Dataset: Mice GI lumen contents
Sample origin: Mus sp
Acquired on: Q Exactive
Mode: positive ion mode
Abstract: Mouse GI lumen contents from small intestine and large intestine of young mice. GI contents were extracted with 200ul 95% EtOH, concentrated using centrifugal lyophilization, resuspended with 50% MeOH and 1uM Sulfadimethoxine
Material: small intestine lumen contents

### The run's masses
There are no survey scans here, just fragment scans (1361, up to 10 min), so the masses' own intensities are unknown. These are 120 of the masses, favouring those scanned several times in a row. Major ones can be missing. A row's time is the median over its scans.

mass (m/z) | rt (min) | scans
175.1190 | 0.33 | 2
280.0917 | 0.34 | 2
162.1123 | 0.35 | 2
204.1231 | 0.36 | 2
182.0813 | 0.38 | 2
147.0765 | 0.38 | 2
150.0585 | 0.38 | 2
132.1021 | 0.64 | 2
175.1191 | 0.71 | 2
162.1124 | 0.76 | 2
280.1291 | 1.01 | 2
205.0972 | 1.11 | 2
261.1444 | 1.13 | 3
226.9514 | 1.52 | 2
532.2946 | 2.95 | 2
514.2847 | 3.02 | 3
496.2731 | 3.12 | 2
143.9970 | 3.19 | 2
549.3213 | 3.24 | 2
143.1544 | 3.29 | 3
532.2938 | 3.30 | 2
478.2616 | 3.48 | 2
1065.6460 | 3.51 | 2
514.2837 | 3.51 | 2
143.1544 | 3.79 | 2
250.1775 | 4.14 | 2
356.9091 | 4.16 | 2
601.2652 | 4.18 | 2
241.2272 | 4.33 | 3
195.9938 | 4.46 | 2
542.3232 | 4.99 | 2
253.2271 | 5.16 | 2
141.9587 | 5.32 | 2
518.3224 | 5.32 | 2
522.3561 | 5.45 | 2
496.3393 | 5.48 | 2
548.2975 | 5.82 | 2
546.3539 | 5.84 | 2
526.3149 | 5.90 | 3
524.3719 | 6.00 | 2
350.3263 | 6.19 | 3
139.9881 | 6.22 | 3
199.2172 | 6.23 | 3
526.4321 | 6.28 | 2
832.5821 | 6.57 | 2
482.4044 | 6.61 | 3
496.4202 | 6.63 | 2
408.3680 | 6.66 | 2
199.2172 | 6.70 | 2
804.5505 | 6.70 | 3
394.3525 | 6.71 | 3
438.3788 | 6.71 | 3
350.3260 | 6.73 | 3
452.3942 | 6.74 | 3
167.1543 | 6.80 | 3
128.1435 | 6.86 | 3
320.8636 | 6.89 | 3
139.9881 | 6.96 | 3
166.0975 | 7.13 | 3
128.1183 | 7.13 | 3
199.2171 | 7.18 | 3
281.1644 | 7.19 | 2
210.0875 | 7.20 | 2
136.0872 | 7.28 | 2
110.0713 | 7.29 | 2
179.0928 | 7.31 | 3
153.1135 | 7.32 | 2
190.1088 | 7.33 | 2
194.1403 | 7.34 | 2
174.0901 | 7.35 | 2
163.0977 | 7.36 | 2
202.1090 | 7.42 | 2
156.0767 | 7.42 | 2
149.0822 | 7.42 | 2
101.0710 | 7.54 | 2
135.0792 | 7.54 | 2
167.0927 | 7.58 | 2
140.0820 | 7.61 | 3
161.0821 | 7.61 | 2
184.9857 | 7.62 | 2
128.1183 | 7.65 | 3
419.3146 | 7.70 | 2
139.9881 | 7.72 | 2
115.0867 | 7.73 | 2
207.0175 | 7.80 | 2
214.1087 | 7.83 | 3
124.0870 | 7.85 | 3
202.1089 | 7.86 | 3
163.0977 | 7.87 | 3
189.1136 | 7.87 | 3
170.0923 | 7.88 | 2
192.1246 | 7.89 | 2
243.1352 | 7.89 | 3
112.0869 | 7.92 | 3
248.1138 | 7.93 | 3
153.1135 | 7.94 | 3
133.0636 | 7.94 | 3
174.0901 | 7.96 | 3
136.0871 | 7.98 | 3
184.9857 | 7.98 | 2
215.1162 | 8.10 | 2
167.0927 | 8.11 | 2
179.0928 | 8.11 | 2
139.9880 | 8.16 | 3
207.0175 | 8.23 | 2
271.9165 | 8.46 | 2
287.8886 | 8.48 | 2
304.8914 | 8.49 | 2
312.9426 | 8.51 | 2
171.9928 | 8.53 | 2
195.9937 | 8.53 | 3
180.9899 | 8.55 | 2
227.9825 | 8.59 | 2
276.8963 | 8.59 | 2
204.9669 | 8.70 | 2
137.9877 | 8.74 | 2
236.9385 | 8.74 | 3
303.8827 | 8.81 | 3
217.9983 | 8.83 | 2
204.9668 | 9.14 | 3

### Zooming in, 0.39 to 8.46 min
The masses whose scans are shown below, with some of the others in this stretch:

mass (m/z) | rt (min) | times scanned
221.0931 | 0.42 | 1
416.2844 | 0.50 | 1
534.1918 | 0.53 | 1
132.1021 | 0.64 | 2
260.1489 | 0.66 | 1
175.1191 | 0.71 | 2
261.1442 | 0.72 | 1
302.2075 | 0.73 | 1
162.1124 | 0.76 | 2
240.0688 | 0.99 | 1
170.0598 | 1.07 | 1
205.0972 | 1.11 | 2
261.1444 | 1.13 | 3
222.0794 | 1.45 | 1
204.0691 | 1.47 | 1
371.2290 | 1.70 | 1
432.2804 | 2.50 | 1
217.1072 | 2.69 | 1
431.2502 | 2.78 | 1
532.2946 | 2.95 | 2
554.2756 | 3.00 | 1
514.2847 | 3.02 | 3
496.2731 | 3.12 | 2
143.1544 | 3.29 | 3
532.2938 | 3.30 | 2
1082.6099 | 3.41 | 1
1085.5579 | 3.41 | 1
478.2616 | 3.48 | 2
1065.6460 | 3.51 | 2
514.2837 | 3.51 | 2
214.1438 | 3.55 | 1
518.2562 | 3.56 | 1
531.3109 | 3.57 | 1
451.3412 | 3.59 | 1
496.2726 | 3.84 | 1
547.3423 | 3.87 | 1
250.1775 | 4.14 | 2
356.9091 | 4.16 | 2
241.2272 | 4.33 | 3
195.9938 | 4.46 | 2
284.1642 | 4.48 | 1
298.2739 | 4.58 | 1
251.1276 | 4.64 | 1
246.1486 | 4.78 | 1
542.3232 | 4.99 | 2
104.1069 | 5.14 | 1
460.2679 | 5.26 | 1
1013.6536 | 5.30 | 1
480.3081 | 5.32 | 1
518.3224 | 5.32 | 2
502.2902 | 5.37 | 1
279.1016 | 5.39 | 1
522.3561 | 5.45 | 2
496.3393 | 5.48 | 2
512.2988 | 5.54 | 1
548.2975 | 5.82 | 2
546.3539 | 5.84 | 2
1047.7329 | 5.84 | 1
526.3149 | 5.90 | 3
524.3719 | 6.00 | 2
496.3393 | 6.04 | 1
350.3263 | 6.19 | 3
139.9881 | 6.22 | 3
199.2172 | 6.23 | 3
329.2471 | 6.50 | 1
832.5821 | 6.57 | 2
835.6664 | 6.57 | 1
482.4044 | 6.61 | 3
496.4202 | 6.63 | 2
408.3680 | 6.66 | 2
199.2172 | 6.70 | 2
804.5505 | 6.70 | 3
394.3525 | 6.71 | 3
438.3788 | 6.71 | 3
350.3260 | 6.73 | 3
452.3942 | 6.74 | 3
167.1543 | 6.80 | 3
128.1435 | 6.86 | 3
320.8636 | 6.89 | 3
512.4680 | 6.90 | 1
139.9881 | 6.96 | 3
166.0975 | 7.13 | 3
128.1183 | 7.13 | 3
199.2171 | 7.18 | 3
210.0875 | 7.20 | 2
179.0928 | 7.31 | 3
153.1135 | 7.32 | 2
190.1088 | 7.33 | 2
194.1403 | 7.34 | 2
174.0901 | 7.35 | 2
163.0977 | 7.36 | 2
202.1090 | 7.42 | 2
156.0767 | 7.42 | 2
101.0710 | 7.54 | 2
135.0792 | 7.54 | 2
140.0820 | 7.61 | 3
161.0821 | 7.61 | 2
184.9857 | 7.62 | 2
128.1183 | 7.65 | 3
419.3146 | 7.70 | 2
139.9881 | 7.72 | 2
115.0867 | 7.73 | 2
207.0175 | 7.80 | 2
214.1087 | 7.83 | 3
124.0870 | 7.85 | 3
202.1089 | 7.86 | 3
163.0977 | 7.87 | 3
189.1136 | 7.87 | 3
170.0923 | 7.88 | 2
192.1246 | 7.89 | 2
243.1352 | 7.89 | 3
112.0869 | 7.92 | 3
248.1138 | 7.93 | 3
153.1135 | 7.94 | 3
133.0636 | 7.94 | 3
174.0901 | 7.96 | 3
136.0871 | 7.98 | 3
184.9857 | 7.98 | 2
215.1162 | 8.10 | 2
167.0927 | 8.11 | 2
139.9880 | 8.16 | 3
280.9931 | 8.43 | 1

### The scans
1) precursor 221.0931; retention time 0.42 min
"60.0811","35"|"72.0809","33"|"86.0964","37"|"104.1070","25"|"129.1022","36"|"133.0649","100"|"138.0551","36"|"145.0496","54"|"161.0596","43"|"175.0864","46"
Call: Fragments with one fitting formula: 138.0551 C7H8NO2+, 72.0809 C4H10N+.

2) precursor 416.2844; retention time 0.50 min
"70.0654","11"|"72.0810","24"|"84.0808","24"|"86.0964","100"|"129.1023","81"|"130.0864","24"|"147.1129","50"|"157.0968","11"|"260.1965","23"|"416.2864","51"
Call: Fragments with one fitting formula: 157.0968 C7H13N2O2+, 147.1129 C6H15N2O2+, 130.0864 C6H12NO2+, 129.1023 C6H13N2O+, 86.0964 C5H12N+, 84.0808 C5H10N+, 72.0810 C4H10N+, 70.0654 C4H8N+. Possible markers: 86.0964 (leucine or isoleucine immonium), 84.0808 (lysine or pipecolate immonium).

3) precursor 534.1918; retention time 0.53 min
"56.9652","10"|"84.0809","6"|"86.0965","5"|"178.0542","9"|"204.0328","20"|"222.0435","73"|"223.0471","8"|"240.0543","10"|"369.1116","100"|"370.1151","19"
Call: Fragments with one fitting formula: 86.0965 C5H12N+, 84.0809 C5H10N+.

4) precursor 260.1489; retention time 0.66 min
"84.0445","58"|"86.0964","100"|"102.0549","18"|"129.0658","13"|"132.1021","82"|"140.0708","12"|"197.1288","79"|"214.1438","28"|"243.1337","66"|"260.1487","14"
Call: C12H22NO5+; most likely C12H21NO5 as [M+H]+. No structure assigned. Confidence 0.94. Likely class: Carboxylic acids and derivatives.
Fragment ions:
260.1487 C12H22NO5+ precursor
214.1438 C11H20NO3+ loss of CH2O2
140.0708 C7H10NO2+ loss of C5H12O3
132.1021 C6H14NO2+ loss of C6H8O3
102.0549 C4H8NO2+ loss of C8H14O3
86.0964 C5H12N+ loss of C7H10O5
84.0445 C4H6NO+ loss of C8H16O4

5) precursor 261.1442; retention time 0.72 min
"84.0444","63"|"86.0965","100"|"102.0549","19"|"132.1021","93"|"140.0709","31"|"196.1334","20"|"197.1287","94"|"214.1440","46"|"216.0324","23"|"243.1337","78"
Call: Tentatively Glu-Leu, CC(C)CC(NC(=O)C(N)CCC(=O)O)C(=O)O or a related isomer (C11H20N2O5, [M+H]+). Confidence 0.53. Likely class: Carboxylic acids and derivatives.
Fragment ions:
243.1337 C11H19N2O4+ loss of H2O
197.1287 C10H17N2O2+ loss of CH2O2 + H2O
140.0709 C7H10NO2+ loss of C4H11NO3
132.1021 C6H14NO2+ loss of C5H7NO3
102.0549 C4H8NO2+ loss of C7H13NO3
86.0965 C5H12N+ loss of C6H9NO5
84.0444 C4H6NO+ loss of C7H15NO4

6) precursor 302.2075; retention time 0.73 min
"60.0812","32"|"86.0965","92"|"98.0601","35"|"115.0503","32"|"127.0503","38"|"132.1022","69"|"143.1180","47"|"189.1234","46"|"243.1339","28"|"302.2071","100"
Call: C14H28N3O4+; most likely C14H27N3O4 as [M+H]+. No structure assigned. Confidence 0.78.
Fragment ions:
302.2071 C14H28N3O4+ precursor
243.1339 C11H19N2O4+ loss of C3H9N
189.1234 C8H17N2O3+ loss of C6H11NO
143.1180 C7H15N2O+ loss of C7H13NO3
132.1022 C6H14NO2+ loss of C8H14N2O2
127.0503 C5H7N2O2+ loss of C9H21NO2
115.0503 C4H7N2O2+ loss of C10H21NO2
98.0601 C5H8NO+
86.0965 C5H12N+
60.0812 C3H10N+
Candidates for C14H27N3O4 [M+H]+, with the chance of each:
Gly-Ile-Ile, CCC(C)C(NC(=O)C(NC(=O)CN)C(C)CC)C(=O)O (20%)
Ile-Gly-Ile, CCC(C)C(N)C(=O)NCC(=O)NC(C(=O)O)C(C)CC (11%)
Gly-Leu-Ile, CCC(C)C(NC(=O)C(CC(C)C)NC(=O)CN)C(=O)O (8%)
Leu-Gly-Ile, CCC(C)C(NC(=O)CNC(=O)C(N)CC(C)C)C(=O)O (6%)
Ile-Gly-Leu, CCC(C)C(N)C(=O)NCC(=O)NC(CC(C)C)C(=O)O (5%)
something else (50%)

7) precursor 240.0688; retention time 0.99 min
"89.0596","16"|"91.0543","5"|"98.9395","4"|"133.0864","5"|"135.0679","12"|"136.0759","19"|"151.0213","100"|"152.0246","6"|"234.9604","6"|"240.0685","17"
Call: C11H14NO3S+; most likely C11H13NO3S as [M+H]+. No structure assigned. Confidence 0.77. Likely class: Carboxylic acids and derivatives.
Fragment ions:
240.0685 C11H14NO3S+ precursor
151.0213 C8H7OS+ loss of C3H7NO2
136.0759 C8H10NO+ loss of C3H4O2S
135.0679 C8H9NO+•
91.0543 C7H7+ loss of C4H7NO3S
Candidates for C11H13NO3S [M+H]+, with the chance of each:
O=C(O)C1CSC(Cc2ccc(O)cc2)N1 (in silico) (17%)
something else (83%)

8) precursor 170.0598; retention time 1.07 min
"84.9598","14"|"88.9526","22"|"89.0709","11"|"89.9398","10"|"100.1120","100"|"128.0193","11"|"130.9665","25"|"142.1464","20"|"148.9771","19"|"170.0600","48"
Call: Composition C11H8NO+; not identified further. Possibly formed in the source. Some main peaks are unassigned, so the spectrum may be mixed.

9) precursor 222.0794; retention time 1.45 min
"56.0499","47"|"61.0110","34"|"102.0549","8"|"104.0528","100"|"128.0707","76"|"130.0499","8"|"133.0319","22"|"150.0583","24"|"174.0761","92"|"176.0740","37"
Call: Likely N-lactoyl-Methionine, CSCCC(NC(=O)C(C)O)C(=O)O (C8H15NO4S, [M+H]+). Confidence 0.75. Likely class: Carboxylic acids and derivatives.
Fragment ions:
176.0740 C7H14NO2S+ loss of CH2O2
174.0761 C7H12NO4+ loss of CH4S
150.0583 C5H12NO2S+ loss of C3H4O2
133.0319 C5H9O2S+ loss of C3H7NO2
130.0499 C5H8NO3+ loss of C3H8OS
128.0707 C6H10NO2+ loss of C2H6O2S
104.0528 C4H10NS+ loss of C4H6O4
102.0549 C4H8NO2+ loss of C4H8O2S
61.0110 C2H5S+ loss of C6H11NO4
56.0499 C3H6N+ loss of C5H10O4S
Candidates for C8H15NO4S [M+H]+, with the chance of each:
N-lactoyl-Methionine, CSCCC(NC(=O)C(C)O)C(=O)O (75%)
something else (25%)

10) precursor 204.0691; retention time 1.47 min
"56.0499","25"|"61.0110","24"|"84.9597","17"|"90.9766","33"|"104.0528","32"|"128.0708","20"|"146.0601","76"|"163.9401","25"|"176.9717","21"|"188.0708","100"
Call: Comes out with scan 9, and the two masses fit one molecule, C8H15NO4S, as [M+H]+ there and [M+H-H2O]+ here. The ion is then C8H14NO3S+.

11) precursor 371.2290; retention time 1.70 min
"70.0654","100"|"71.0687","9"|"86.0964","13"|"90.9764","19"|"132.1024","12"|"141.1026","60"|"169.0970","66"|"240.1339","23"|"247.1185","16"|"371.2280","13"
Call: Best ion formula, uncertain: C17H31N4O5+. Confidence 0.84.
Fragment ions:
371.2280 C17H31N4O5+ precursor
240.1339 C11H18N3O3+ loss of C6H13NO2
169.0970 C8H13N2O2+
141.1026 C7H13N2O+
132.1024 C6H14NO2+
86.0964 C5H12N+
70.0654 C4H8N+

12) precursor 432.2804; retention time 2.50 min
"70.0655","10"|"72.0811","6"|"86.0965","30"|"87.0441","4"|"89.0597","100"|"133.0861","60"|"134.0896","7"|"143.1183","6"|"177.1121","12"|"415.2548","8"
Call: Composition C18H42NO10+; not identified further. Confidence 1.00. Likely class: Organooxygen compounds.
Fragment ions:
415.2548 C18H39O10+ loss of NH3
177.1121 C8H17O4+
133.0861 C6H13O3+
89.0597 C4H9O2+
87.0441 C4H7O2+

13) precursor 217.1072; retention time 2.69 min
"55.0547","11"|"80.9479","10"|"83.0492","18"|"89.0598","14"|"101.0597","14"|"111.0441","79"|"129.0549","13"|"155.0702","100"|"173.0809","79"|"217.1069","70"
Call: Composition C10H17O5+; not identified further. Confidence 0.99.
Fragment ions:
217.1069 C10H17O5+ precursor
173.0809 C8H13O4+ loss of C2H4O
155.0702 C8H11O3+ loss of C2H6O2
129.0549 C6H9O3+ loss of C4H8O2
111.0441 C6H7O2+ loss of C4H10O3
101.0597 C5H9O2+ loss of C5H8O3
89.0598 C4H9O2+ loss of C6H8O3
83.0492 C5H7O+ loss of C5H10O4
55.0547 C4H7+ loss of C6H10O5

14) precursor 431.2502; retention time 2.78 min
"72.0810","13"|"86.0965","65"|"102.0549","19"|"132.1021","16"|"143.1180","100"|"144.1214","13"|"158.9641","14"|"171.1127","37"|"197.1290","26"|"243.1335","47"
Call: C19H35N4O7+; most likely C19H34N4O7 as [M+H]+. No structure assigned. Confidence 0.94. Likely class: Polypeptides.
Fragment ions:
243.1335 C11H19N2O4+ loss of C8H16N2O3
197.1290 C10H17N2O2+
171.1127 C8H15N2O2+
143.1180 C7H15N2O+
132.1021 C6H14NO2+
102.0549 C4H8NO2+
86.0965 C5H12N+
72.0810 C4H10N+

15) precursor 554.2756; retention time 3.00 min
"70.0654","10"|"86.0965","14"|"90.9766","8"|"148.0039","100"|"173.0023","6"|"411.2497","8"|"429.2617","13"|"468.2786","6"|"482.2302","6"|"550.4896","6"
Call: C26H45NNaO8S+; most likely C26H45NO8S as [M+Na]+. No structure assigned. Confidence 0.94. Likely class: Steroids and steroid derivatives.
Fragment ions:
468.2786 C25H42NO5S+ loss of CH3NaO3
429.2617 C24H38NaO5+ loss of C2H7NO3S
173.0023 C8H6NaOS+
86.0965 C5H12N+
70.0654 C4H8N+

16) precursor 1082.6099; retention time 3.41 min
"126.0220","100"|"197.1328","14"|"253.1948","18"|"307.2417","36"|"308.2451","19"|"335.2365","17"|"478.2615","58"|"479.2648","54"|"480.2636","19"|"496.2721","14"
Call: Not annotated.

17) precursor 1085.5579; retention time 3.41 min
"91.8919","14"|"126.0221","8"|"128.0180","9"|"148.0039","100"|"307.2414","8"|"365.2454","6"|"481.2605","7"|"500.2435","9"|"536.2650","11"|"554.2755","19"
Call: Best ion formula, uncertain: C52H90N2NaO16S2+. This scan alone may not settle the call. Confidence 0.86.
Fragment ions:
365.2454 C23H34NaO2+
148.0039 C2H7NNaO3S+
126.0221 C2H8NO3S+

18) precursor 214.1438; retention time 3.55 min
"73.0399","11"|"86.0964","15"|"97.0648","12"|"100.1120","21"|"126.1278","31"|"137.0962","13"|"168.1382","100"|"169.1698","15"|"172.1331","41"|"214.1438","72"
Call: C11H20NO3+; most likely C11H19NO3 as [M+H]+. No structure assigned. Confidence 0.90. Likely class: Carboxylic acids and derivatives.
Fragment ions:
214.1438 C11H20NO3+ precursor
172.1331 C9H18NO2+ loss of C2H2O
168.1382 C10H18NO+ loss of CH2O2
137.0962 C9H13O+ loss of C2H7NO2
126.1278 C8H16N+ loss of C3H4O3
100.1120 C6H14N+ loss of C5H6O3
97.0648 C6H9O+ loss of C5H11NO2
86.0964 C5H12N+ loss of C6H8O3
Candidates for C11H19NO3 [M+H]+, with the chance of each:
2-(hex-2-enoylamino)-3-methylbutanoic acid, CCCC=CC(=O)NC(C(=O)O)C(C)C (in silico) (13%)
4-methyl-2-[[(Z)-4-oxopent-2-en-2-yl]amino]pentanoic acid, CC(=O)C=C(C)NC(CC(C)C)C(=O)O (11%)
something else (76%)

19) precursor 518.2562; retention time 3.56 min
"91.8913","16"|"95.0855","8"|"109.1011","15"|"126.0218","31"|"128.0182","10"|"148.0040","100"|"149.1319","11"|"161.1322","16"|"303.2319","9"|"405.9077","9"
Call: C26H41NNaO6S+; most likely C26H41NO6S as [M+Na]+. No structure assigned. Confidence 0.90. Likely class: Steroids and steroid derivatives. This scan alone may not settle the call.
Fragment ions:
303.2319 C20H31O2+
161.1322 C12H17+
149.1319 C11H17+
148.0040 C2H7NNaO3S+
128.0182 CH6NO6+
126.0218 C2H8NO3S+
109.1011 C8H13+
95.0855 C7H11+

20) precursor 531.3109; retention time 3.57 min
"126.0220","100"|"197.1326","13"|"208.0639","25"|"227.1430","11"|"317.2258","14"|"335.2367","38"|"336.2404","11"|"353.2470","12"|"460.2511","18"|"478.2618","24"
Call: Best ion formula, uncertain: C26H47N2O7S+. Confidence 0.67. Likely class: Steroids and steroid derivatives.
Fragment ions:
478.2618 C26H40NO5S+ loss of 2 H2O + NH3
460.2511 C26H38NO4S+
227.1430 C16H19O+
208.0639 C7H14NO4S+
197.1326 C15H17+
126.0220 C2H8NO3S+
Candidates for C26H43NO7S [M+NH4]+, with the chance of each:
CC(CCC(=O)NCCS(=O)(=O)O)C1CCC2C3C(=O)C(O)C4CC(O)CCC4(C)C3CCC12C (in silico) (14%)
something else (86%)

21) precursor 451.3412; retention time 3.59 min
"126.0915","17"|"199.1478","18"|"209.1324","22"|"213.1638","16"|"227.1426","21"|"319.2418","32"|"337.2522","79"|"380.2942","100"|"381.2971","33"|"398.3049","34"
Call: Best ion formula, uncertain: C27H47O5+. Confidence 0.89. Likely class: Steroids and steroid derivatives.
Fragment ions:
337.2522 C24H33O+
319.2418 C24H31+
227.1426 C16H19O+
213.1638 C16H21+
209.1324 C16H17+
199.1478 C15H19+
Candidates for C27H46O5 [M+H]+, with the chance of each:
CC(C)OC(=O)CCC(C)C1CCC2C3C(O)CC4CC(O)CCC4(C)C3CC(O)C12C (23%)
CCCOC(=O)CCC(C)C1CCC2C3C(O)CC4CC(O)CCC4(C)C3CC(O)C12C (8%)
CCC1C(O)C2C(CC(O)C3(C)C(C(C)CC(C)C(=O)O)CCC23)C2(C)CCC(O)CC12 (4%)
something else (65%)

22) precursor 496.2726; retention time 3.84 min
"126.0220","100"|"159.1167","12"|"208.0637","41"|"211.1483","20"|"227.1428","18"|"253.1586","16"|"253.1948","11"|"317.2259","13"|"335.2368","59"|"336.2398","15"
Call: C26H43NO7S, [M+H-H2O]+: CC(CCC(=O)NCCS(=O)(=O)O)C1CCC2C3C(O)CC4CC(=O)CCC4(C)C3CC(O)C12C or an isomer (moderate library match).
Fragment ions:
335.2368 C24H31O+
317.2259 C24H29+
253.1586 C18H21O+
227.1428 C16H19O+
211.1483 C16H19+
208.0637 C7H14NO4S+
159.1167 C12H15+
126.0220 C2H8NO3S+

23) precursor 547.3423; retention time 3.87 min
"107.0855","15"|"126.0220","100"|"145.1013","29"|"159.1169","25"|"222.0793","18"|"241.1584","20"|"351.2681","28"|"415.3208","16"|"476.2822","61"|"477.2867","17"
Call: C27H51N2O7S+; most likely C27H47NO7S as [M+NH4]+. No structure assigned. Confidence 0.86. Likely class: Steroids and steroid derivatives.
Fragment ions:
476.2822 C27H42NO4S+
241.1584 C17H21O+
222.0793 C8H16NO4S+
159.1169 C12H15+
145.1013 C11H13+
126.0220 C2H8NO3S+
107.0855 C8H11+
Candidates for C27H47NO7S [M+NH4]+, with the chance of each:
CC(CCCC(=O)NCCS(=O)(=O)O)C1CCC2C3C(O)CC4CC(O)CCC4(C)C3CC(O)C12C (in silico) (12%)
something else (88%)

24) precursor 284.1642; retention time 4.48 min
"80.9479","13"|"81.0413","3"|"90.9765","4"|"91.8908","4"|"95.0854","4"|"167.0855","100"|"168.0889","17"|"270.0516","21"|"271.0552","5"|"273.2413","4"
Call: Composition C18H22NO2+; not identified further. Confidence 0.95. Likely class: Benzene and substituted derivatives.
Fragment ions:
167.0855 C13H11+ loss of C5H11NO2
Candidates for C18H18O2 [M+NH4]+, with the chance of each:
benzhydryl 3-methylbut-2-enoate, CC(C)=CC(=O)OC(c1ccccc1)c1ccccc1 (15%)
CC=C(C)C(=O)OC(c1ccccc1)c1ccccc1 (in silico) (4%)
something else (81%)

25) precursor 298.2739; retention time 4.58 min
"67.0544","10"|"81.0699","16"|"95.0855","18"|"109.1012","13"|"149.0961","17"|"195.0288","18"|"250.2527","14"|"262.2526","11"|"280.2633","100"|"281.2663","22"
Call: Tentatively the lipid SPB 18:2;O2 (C18H35NO2, [M+H]+). Confidence 0.60.
Fragment ions:
280.2633 C18H34NO+ loss of H2O
262.2526 C18H32N+ loss of 2 H2O
250.2527 C17H32N+ loss of CH4O2
149.0961 C10H13O+
109.1012 C8H13+ loss of C10H23NO2
95.0855 C7H11+
81.0699 C6H9+
67.0544 C5H7+

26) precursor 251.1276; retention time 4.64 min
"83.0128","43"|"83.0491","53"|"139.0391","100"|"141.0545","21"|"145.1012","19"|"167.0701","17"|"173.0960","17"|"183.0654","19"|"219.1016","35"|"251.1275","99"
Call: C14H19O4+; most likely C14H18O4 as [M+H]+. No structure assigned. Confidence 0.84. Likely class: Pyrans.
Fragment ions:
251.1275 C14H19O4+ precursor
219.1016 C13H15O3+ loss of CH4O
183.0654 C9H11O4+ loss of C5H8
173.0960 C12H13O+ loss of C2H6O3
167.0701 C9H11O3+ loss of C5H8O
145.1012 C11H13+ loss of C3H6O4
141.0545 C7H9O3+ loss of C7H10O
139.0391 C7H7O3+ loss of C7H12O
83.0491 C5H7O+ loss of C9H12O3
83.0128 C4H3O2+ loss of C10H16O2
Candidates, with the chance of each:
CC=C(C)C1OC1(C)c1cc(OC)c(C)c(=O)o1 as [M+H]+ (in silico) (9%)
COc1cc(C(C)(O)C=C(C)C(C)O)oc(=O)c1C as [M+H-H2O]+ (3%)
something else (88%)

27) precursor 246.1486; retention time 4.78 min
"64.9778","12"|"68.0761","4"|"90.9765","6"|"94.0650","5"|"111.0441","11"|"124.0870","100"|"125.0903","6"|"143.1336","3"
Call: Fragments with one fitting formula: 124.0870 C6H10N3+, 111.0441 C6H7O2+.

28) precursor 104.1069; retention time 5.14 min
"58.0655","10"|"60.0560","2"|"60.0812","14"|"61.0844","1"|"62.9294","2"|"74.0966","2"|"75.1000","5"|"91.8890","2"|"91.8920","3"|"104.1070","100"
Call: Composition C5H14NO+; not identified further. Confidence 1.00. Likely class: Organonitrogen compounds. Possibly formed in the source.
Fragment ions:
104.1070 C5H14NO+ precursor
74.0966 C4H12N+ loss of CH2O
60.0812 C3H10N+ loss of C2H4O
58.0655 C3H8N+ loss of C2H6O

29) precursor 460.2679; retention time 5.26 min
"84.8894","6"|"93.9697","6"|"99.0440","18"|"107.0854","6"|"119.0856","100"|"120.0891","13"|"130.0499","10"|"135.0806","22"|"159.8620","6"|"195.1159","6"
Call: Fragments with one fitting formula: 135.0806 C9H11O+, 130.0499 C5H8NO3+, 119.0856 C9H11+, 107.0854 C8H11+, 99.0440 C5H7O2+.

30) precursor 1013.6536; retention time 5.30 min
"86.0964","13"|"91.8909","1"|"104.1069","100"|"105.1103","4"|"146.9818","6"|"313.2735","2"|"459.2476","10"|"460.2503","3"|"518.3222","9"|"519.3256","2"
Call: Composition C48H100N2NaO14P2+; not identified further. Confidence 0.99. Likely class: Glycerophospholipids.
Fragment ions:
518.3222 C24H50NNaO7P+
146.9818 C2H5NaO4P+
104.1069 C5H14NO+
86.0964 C5H12N+

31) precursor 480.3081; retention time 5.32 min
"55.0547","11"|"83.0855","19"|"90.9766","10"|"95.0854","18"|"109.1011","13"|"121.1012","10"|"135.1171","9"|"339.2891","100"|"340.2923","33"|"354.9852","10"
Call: LPE 18:1, C23H46NO7P, [M+H]+; lysophosphatidylethanolamine by its class-specific fragments.
Fragment ions:
339.2891 C21H39O3+ loss of C2H8NO4P
135.1171 C10H15+
121.1012 C9H13+
109.1011 C8H13+
95.0854 C7H11+
83.0855 C6H11+
55.0547 C4H7+

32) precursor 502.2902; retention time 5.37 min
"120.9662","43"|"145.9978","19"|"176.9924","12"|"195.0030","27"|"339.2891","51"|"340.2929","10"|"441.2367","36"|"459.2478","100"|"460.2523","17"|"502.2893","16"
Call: Elutes with scan 31, and together they fit one molecule, C23H46NO7P, as [M+H]+ there and [M+Na]+ here. Lipid LPE 18:1 (C23H46NO7P, [M+Na]+), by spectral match. Double-bond position and branching are not determined. Compound class: lysophosphatidylethanolamine.
Fragment ions:
502.2893 C23H46NNaO7P+ precursor
459.2478 C21H41NaO7P+ loss of C2H5N
441.2367 C21H39NaO6P+ loss of C2H7NO
339.2891 C21H39O3+ loss of C2H7NNaO4P
195.0030 C3H9NaO6P+
176.9924 C3H7NaO5P+
145.9978 C2H6NNaO3P+

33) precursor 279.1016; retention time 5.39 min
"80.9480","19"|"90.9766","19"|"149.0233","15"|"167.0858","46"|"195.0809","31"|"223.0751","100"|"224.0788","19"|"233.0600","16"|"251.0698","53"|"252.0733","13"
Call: Best ion formula, uncertain: C18H15O3+. Confidence 0.64.
Fragment ions:
251.0698 C16H11O3+ loss of C2H4
233.0600 C16H9O2+ loss of C2H6O
223.0751 C15H11O2+ loss of C3H4O
195.0809 C14H11O+ loss of C4H4O2
167.0858 C13H11+ loss of C5H4O3
149.0233 C8H5O3+ loss of C10H10

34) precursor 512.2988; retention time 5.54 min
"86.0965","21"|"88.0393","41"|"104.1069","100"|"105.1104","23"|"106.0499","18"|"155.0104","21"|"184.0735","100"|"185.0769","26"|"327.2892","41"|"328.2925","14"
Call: Tentatively the lipid LPS 17:0 (C23H46NO9P, [M+H]+). Confidence 0.62.
Fragment ions:
327.2892 C20H39O3+ loss of C3H8NO6P
184.0735 C5H15NO4P+
155.0104 C3H8O5P+
106.0499 C3H8NO3+
104.1069 C5H14NO+
88.0393 C3H6NO2+
86.0965 C5H12N+

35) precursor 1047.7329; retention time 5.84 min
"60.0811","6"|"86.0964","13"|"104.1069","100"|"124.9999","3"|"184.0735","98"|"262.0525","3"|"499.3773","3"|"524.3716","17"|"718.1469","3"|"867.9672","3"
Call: Composition C52H109N2O14P2+; not identified further. Confidence 0.99. Likely class: Glycerophospholipids.
Fragment ions:
184.0735 C5H15NO4P+
104.1069 C5H14NO+
86.0964 C5H12N+
60.0811 C3H10N+

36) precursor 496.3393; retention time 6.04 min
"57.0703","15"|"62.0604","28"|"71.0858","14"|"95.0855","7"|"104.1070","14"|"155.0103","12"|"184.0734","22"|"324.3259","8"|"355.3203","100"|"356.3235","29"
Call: Composition C24H51NO7P+; not identified further. Confidence 1.00. Likely class: Glycerophospholipids.
Fragment ions:
355.3203 C22H43O3+ loss of C2H8NO4P
324.3259 C21H42NO+ loss of C3H9O6P
184.0734 C5H15NO4P+
155.0103 C3H8O5P+
104.1070 C5H14NO+
95.0855 C7H11+
71.0858 C5H11+
62.0604 C2H8NO+
57.0703 C4H9+

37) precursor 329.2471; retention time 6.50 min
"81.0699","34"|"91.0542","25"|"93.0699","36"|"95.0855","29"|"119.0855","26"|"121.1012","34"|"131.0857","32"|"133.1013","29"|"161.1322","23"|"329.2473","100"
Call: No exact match. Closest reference: FA 20:4;O ([M+H-H2O]+ 303.2319), shifted by +26.0157 (+C2H2). That gives C22H33O2+. Reads as C2H2 more (two carbons and a double bond). The link is tentative.
Fragment ions:
329.2473 C22H33O2+ precursor
161.1322 C12H17+ loss of C10H16O2
133.1013 C10H13+ loss of C12H20O2
131.0857 C10H11+ loss of C12H22O2
121.1012 C9H13+
119.0855 C9H11+
95.0855 C7H11+
93.0699 C7H9+
91.0542 C7H7+
81.0699 C6H9+

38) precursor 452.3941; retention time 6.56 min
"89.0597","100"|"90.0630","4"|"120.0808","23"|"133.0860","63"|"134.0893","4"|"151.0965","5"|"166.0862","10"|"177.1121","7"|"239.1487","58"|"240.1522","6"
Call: Composition C24H54NO6+; not identified further. Confidence 0.99. Likely class: Organooxygen compounds.
Fragment ions:
239.1487 C10H23O6+
151.0965 C6H15O4+

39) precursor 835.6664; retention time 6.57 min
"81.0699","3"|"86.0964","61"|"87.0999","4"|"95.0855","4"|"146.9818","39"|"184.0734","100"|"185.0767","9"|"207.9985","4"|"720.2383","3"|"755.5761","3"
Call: Best ion formula, uncertain: C47H93N2NaO6P+. Confidence 0.65.
Fragment ions:
207.9985 C3H8NNaO6P+
146.9818 C2H5NaO4P+
95.0855 C7H11+
86.0964 C5H12N+

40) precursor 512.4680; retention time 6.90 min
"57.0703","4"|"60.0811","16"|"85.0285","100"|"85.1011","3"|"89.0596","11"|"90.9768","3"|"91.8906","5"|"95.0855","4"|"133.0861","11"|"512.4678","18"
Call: Composition C31H62NO4+; not identified further. Confidence 0.99. Likely class: Fatty Acyls.
Fragment ions:
512.4678 C31H62NO4+ precursor
85.0285 C4H5O2+
60.0811 C3H10N+

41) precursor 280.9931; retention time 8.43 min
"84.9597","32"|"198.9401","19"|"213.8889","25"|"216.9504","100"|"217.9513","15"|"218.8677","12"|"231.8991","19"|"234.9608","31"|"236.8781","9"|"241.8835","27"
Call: Reads as inorganic or metal-containing ion. Confidence 0.80.

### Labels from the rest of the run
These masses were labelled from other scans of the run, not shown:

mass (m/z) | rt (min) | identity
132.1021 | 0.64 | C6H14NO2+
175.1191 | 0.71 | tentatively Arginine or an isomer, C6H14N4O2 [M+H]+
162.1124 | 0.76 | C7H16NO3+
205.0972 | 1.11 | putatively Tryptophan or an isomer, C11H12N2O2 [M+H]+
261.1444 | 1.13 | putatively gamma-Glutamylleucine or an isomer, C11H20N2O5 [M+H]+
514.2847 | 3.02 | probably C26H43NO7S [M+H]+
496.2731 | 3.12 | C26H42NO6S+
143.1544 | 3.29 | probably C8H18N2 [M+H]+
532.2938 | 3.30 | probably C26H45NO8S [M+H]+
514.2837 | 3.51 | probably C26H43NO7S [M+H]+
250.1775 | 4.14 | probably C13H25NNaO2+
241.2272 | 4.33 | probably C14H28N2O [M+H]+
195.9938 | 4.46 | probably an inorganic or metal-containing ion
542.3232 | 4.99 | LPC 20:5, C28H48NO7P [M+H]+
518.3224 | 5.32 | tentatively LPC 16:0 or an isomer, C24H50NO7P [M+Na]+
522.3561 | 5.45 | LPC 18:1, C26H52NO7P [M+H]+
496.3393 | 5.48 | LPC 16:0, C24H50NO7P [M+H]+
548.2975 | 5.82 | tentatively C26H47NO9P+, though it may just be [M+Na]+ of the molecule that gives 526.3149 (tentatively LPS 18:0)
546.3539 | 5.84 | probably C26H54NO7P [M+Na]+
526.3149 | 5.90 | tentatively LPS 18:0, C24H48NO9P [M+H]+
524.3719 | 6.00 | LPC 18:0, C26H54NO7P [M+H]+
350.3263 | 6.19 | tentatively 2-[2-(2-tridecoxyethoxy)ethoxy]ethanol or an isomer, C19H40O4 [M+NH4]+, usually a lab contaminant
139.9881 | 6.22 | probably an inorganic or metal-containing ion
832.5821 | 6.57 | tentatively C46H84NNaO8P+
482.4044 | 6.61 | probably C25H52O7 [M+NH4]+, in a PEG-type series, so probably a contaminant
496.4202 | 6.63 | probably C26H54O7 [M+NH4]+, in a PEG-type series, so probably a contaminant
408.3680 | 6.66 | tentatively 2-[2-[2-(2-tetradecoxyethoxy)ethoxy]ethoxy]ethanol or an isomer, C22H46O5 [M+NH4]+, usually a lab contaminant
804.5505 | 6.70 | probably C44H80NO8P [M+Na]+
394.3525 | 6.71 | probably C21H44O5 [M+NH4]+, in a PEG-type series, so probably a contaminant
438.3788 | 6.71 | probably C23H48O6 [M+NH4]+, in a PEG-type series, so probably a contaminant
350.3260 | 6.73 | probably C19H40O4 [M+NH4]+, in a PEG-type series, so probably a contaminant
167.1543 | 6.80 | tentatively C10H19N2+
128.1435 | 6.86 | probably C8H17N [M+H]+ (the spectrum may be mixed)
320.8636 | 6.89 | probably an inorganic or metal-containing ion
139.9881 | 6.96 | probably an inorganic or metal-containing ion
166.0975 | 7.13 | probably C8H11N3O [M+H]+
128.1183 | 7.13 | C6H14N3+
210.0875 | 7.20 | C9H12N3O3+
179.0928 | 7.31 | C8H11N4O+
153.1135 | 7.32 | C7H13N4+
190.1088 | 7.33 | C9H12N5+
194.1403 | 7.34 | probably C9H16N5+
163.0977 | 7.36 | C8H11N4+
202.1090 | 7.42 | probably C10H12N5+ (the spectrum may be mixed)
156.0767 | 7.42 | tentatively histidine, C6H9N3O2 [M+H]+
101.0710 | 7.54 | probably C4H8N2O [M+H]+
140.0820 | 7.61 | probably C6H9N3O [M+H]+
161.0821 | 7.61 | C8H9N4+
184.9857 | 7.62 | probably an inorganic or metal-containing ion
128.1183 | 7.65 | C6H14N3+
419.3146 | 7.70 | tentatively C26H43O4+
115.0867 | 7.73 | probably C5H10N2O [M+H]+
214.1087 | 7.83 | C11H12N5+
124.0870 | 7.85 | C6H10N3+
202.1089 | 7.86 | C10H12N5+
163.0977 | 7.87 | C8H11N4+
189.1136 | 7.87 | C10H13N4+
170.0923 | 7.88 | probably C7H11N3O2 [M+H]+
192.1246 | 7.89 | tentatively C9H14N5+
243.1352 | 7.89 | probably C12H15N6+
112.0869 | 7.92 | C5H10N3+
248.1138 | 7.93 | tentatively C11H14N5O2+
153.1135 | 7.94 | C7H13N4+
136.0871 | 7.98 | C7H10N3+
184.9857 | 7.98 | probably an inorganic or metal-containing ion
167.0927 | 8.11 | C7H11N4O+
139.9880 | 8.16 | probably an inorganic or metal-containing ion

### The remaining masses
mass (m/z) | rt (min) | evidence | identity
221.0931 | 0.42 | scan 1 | unknown
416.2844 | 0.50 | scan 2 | unknown
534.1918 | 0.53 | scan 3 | unknown
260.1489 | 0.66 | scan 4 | probably C12H21NO5 [M+H]+
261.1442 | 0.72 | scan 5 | tentatively Glu-Leu or an isomer, C11H20N2O5 [M+H]+
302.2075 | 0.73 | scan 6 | probably C14H27N3O4 [M+H]+
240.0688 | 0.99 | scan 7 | probably C11H13NO3S [M+H]+
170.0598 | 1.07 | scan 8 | probably C11H8NO+ (the spectrum may be mixed)
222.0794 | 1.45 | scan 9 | likely N-lactoyl-Methionine, C8H15NO4S [M+H]+
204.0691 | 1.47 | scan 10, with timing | probably [M+H-H2O]+ of the molecule that gives 222.0794 (likely N-lactoyl-Methionine)
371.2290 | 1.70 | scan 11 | tentatively C17H31N4O5+
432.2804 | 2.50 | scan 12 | C18H42NO10+
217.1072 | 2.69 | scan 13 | C10H17O5+
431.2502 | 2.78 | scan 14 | probably C19H34N4O7 [M+H]+
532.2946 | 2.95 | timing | probably [M+H]+ of the molecule that gives 554.2756 (C26H45NO8S)
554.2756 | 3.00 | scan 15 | probably C26H45NO8S [M+Na]+
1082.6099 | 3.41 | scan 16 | unknown
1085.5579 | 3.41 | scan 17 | tentatively C52H90N2NaO16S2+
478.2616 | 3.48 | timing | probably [M+H-2H2O]+ of the molecule that gives 514.2837 (C26H43NO7S)
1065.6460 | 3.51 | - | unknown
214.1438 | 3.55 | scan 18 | probably C11H19NO3 [M+H]+
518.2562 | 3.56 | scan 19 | probably C26H41NO6S [M+Na]+
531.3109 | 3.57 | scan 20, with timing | probably [M+NH4]+ of the molecule that gives 514.2837 (C26H43NO7S)
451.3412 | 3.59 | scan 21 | tentatively C27H47O5+
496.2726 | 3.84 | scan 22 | tentatively CC(CCC(=O)NCCS(=O)(=O)O)C1CCC2C3C(O)CC4CC(=O)CCC4(C)C3CC(O)C12C or an isomer, C26H43NO7S [M+H-H2O]+
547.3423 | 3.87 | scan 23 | probably C27H47NO7S [M+NH4]+
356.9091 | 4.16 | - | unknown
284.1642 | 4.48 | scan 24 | C18H22NO2+
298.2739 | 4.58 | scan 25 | tentatively SPB 18:2;O2, C18H35NO2 [M+H]+
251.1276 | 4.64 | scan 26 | probably C14H18O4 [M+H]+
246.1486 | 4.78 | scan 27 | unknown
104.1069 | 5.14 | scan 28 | C5H14NO+
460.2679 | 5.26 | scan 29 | unknown
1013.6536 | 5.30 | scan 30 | C48H100N2NaO14P2+
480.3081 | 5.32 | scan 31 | LPE 18:1, C23H46NO7P [M+H]+
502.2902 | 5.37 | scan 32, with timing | probably [M+Na]+ of the molecule that gives 480.3081 (LPE 18:1)
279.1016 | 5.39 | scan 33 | tentatively C18H15O3+
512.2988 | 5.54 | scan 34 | tentatively LPS 17:0, C23H46NO9P [M+H]+
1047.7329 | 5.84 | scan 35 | C52H109N2O14P2+
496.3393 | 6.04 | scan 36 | C24H51NO7P+
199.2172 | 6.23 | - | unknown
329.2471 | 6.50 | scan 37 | C22H33O2+
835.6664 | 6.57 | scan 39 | tentatively C47H93N2NaO6P+
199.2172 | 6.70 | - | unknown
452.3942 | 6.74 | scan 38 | C24H54NO6+, in a PEG-type series, so probably a contaminant
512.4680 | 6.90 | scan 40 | C31H62NO4+
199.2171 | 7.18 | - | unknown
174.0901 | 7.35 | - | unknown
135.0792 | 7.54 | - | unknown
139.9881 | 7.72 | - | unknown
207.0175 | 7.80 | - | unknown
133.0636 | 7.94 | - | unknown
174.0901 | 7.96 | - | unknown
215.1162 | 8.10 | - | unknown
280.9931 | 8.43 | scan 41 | probably an inorganic or metal-containing ion

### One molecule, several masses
- At 1.45 min, 2 masses probably come from one molecule, likely N-lactoyl-Methionine (C8H15NO4S): 222.0794 [M+H]+ and 204.0691 [M+H-H2O]+.
- At 3.00 min, 2 masses probably come from one molecule, C26H45NO8S: 554.2756 [M+Na]+ and 532.2946 [M+H]+.
- At 3.51 min, 3 masses probably come from one molecule, C26H43NO7S: 514.2837 [M+H]+, 531.3109 [M+NH4]+ and 478.2616 [M+H-2H2O]+.
- At 5.32 min, 2 masses probably come from one molecule, LPE 18:1 (C23H46NO7P): 480.3081 [M+H]+ and 502.2902 [M+Na]+.